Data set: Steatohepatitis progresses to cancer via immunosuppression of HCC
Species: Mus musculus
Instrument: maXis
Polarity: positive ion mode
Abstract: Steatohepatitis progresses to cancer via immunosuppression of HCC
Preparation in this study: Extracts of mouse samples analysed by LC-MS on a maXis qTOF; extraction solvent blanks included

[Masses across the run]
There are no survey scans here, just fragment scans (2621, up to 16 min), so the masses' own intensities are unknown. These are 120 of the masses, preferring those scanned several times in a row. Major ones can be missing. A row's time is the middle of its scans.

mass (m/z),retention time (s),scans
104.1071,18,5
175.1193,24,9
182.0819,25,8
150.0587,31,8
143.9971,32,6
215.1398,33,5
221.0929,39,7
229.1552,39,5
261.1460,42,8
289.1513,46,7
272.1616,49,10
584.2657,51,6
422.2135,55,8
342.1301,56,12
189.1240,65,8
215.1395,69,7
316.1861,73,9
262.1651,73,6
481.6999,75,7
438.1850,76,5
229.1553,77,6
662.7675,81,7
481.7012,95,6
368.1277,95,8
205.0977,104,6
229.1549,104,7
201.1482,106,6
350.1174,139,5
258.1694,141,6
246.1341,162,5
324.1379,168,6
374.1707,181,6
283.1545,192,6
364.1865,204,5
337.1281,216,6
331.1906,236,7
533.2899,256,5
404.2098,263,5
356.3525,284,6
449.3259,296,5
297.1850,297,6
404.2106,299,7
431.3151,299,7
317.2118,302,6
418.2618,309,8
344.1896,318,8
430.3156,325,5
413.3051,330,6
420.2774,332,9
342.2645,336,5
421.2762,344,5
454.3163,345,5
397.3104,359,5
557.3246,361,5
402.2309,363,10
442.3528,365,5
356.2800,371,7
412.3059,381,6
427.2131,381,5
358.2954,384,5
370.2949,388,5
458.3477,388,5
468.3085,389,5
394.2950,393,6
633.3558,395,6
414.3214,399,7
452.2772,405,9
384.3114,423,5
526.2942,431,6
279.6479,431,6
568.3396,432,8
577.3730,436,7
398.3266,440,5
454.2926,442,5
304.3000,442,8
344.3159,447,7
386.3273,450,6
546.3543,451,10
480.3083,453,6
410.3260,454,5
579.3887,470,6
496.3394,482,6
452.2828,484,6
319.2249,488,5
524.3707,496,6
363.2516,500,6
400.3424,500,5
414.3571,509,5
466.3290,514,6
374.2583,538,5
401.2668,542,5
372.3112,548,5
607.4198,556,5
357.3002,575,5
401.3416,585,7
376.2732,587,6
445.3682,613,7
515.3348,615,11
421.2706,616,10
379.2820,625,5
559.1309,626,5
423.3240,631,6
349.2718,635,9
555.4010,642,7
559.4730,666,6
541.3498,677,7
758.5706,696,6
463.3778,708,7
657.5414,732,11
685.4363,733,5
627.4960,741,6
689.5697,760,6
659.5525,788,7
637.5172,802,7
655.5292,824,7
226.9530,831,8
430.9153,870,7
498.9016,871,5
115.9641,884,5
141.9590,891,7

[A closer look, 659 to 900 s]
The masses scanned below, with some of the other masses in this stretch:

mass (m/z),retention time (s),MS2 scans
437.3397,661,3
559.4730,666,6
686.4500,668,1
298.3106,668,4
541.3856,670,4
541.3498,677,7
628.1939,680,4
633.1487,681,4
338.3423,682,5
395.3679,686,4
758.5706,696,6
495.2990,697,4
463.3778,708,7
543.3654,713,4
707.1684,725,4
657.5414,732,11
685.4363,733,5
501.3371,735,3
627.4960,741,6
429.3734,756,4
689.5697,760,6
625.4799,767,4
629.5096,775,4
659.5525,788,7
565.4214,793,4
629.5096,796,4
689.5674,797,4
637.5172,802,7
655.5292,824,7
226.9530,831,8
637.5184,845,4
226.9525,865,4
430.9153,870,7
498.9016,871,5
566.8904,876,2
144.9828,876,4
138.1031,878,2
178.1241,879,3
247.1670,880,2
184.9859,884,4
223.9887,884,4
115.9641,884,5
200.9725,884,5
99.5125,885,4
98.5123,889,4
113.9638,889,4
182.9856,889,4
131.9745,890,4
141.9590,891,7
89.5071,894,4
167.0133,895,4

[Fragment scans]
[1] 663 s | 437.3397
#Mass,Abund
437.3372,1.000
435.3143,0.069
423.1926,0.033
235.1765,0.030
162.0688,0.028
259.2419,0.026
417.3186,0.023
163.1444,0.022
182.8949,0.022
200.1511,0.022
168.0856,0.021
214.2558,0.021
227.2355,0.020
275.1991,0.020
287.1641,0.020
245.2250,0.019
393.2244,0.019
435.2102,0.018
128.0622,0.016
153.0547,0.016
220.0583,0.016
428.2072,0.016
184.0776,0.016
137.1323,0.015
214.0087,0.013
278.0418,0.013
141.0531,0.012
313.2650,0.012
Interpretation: Tentative composition C28H46NaO2+. This ion alone may not settle the call.

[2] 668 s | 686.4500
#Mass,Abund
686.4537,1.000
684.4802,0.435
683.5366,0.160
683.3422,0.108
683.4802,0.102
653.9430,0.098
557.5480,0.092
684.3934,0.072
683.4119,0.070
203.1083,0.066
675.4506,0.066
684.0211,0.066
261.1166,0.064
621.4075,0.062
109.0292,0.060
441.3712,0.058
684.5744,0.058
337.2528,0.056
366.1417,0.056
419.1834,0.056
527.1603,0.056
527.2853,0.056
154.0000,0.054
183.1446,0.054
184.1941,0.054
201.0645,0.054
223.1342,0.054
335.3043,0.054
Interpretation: Tentative composition C35H70KNO7P+. This ion alone may not settle the call.

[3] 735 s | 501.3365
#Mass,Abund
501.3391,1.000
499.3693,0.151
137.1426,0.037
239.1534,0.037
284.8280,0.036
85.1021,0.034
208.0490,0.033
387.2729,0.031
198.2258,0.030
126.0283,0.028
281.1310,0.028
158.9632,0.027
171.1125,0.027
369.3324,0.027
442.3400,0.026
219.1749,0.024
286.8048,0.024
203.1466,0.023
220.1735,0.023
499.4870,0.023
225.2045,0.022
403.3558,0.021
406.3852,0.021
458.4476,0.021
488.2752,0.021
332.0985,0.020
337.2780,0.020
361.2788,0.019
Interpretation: Tentative composition C32H46NaO3+. This ion alone may not settle the call.

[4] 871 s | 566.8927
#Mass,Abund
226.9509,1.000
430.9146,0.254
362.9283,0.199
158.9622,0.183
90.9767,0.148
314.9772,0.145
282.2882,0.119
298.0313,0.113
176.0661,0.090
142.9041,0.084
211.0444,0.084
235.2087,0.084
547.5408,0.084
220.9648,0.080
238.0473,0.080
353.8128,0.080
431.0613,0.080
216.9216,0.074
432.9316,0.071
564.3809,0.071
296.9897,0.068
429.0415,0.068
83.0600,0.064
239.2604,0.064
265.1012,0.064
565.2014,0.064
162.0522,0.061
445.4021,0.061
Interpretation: Reads as salt cluster ion. This scan alone may not settle the call.

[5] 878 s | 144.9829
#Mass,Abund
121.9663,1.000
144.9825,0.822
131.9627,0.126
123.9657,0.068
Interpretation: Reads as inorganic or metal-containing ion.

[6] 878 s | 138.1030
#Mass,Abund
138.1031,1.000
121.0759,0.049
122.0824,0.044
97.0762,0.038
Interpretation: Composition C7H12N3+; not identified further. This scan alone may not settle the call.
Peaks:
  138.1031 C7H12N3+ (precursor)
  121.0759 C7H9N2+ loss of NH3
  97.0762 C5H9N2+ loss of C2H3N

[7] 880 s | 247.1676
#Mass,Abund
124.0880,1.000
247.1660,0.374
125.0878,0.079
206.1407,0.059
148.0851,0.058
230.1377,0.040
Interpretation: Tentative composition C12H19N6+.
Peaks:
  247.1660 C12H19N6+ (precursor)
  230.1377 C12H16N5+ loss of NH3
  206.1407 C10H16N5+ loss of C2H3N
  148.0851 C8H10N3+ loss of C4H9N3
  124.0880 C6H10N3+

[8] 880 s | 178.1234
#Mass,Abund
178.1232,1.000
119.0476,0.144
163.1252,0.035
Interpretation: Composition C11H16NO+; not identified further. This scan alone may not settle the call.
Peaks:
  178.1232 C11H16NO+ (precursor)
  119.0476 C8H7O+ loss of C3H9N

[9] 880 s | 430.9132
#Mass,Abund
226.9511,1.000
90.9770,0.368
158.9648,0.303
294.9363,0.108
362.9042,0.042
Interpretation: Reads as salt cluster ion.

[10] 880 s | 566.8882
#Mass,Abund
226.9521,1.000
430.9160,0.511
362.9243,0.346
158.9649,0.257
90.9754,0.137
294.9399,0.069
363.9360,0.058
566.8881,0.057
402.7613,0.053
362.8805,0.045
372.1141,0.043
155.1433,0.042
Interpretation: Reads as salt cluster ion.

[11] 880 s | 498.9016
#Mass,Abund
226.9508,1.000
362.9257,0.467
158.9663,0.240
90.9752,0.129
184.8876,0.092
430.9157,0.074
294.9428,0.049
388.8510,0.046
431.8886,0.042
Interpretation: Reads as salt cluster ion.

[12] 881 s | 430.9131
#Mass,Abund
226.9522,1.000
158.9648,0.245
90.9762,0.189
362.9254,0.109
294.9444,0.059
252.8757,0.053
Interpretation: Reads as salt cluster ion.

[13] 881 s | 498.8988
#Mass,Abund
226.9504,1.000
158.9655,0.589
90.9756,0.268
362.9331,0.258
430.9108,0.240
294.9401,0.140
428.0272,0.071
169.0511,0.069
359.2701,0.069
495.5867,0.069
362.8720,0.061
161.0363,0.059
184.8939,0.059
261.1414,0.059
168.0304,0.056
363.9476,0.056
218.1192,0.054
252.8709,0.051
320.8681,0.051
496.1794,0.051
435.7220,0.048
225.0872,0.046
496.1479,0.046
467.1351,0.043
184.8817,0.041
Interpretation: Reads as salt cluster ion.

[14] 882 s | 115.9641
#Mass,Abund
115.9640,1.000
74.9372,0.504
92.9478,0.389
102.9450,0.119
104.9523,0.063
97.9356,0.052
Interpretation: Reads as inorganic or metal-containing ion. This scan alone may not settle the call.

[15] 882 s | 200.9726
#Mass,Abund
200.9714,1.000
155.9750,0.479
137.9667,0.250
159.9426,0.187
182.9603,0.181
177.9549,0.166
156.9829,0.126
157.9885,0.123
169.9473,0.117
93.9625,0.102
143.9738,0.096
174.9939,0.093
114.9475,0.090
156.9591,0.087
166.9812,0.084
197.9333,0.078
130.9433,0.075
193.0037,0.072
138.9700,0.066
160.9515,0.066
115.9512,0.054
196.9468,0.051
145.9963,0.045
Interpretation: Reads as inorganic or metal-containing ion. This scan alone may not settle the call.

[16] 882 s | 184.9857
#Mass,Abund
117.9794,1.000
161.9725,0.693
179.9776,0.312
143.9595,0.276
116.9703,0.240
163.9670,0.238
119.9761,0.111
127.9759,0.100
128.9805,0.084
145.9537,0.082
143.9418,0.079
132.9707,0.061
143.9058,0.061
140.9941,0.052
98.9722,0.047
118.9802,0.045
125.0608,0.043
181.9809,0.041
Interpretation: Reads as inorganic or metal-containing ion.

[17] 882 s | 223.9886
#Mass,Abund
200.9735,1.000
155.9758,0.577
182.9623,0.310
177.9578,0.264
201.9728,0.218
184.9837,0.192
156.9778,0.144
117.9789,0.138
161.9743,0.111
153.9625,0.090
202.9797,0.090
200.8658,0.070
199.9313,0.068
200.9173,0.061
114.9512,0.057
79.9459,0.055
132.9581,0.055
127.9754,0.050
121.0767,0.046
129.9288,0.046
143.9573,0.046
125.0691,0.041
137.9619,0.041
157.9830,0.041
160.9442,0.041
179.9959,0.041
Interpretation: Reads as inorganic or metal-containing ion. This scan alone may not settle the call.

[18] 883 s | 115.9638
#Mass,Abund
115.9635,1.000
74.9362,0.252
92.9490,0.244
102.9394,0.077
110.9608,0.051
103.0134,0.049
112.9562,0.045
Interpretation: Reads as inorganic or metal-containing ion.

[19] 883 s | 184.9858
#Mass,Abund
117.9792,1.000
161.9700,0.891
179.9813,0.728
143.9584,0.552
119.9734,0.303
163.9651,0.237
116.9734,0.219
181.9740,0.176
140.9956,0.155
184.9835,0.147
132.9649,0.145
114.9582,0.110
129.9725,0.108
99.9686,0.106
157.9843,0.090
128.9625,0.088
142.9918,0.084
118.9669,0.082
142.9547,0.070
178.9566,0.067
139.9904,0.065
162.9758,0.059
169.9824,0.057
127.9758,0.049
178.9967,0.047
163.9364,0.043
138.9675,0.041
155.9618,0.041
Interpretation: Reads as inorganic or metal-containing ion.

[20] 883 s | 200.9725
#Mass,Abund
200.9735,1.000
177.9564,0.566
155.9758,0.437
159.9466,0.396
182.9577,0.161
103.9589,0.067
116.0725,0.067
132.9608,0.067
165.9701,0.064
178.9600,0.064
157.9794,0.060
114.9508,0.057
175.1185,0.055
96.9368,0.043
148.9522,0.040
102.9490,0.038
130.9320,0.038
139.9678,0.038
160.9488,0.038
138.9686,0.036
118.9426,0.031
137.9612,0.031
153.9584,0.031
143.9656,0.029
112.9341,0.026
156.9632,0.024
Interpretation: Reads as inorganic or metal-containing ion.

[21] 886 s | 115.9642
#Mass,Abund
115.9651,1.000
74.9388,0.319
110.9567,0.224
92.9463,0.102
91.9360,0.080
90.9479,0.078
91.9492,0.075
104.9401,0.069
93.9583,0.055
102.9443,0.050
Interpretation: Reads as inorganic or metal-containing ion. This scan alone may not settle the call.

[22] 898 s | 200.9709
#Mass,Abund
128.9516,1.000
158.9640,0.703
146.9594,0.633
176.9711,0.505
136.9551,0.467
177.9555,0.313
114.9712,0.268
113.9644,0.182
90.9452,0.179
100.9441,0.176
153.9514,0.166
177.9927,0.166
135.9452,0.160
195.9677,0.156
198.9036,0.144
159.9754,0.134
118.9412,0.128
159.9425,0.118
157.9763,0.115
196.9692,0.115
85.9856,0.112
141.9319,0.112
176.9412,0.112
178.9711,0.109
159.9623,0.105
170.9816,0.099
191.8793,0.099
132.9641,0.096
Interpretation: Reads as inorganic or metal-containing ion.

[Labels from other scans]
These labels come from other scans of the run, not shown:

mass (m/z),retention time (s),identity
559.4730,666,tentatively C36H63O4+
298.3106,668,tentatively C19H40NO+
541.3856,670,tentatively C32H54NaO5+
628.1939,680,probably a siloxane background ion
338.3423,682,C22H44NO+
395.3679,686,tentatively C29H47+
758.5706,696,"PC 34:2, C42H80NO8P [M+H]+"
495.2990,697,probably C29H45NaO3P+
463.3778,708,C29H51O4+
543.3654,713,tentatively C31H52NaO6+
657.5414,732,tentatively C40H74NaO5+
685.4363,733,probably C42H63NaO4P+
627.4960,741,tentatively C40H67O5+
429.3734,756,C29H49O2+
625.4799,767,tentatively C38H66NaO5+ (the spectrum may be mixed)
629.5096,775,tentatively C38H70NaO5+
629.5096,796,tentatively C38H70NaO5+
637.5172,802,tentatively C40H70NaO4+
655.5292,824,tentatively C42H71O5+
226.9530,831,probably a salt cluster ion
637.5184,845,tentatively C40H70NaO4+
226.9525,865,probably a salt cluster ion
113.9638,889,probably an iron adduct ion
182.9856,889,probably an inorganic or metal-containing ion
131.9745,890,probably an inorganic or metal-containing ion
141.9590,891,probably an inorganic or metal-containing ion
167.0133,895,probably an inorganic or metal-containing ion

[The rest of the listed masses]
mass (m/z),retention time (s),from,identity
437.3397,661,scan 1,tentatively C28H46NaO2+
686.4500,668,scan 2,tentatively C35H70KNO7P+
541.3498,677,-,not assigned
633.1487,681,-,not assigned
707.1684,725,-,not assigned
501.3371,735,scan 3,tentatively C32H46NaO3+
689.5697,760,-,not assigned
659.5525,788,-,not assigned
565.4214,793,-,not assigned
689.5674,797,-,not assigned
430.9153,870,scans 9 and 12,probably a salt cluster ion
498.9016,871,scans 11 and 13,probably a salt cluster ion
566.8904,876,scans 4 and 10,probably a salt cluster ion
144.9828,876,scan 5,probably an inorganic or metal-containing ion
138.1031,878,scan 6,probably C7H12N3+
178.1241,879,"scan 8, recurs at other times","probably C11H16NO+ (perhaps background, or a peak's tail)"
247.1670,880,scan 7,tentatively C12H19N6+
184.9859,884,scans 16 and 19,probably an inorganic or metal-containing ion
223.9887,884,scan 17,probably an inorganic or metal-containing ion
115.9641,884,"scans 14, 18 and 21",probably an inorganic or metal-containing ion
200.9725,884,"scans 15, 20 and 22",probably an inorganic or metal-containing ion
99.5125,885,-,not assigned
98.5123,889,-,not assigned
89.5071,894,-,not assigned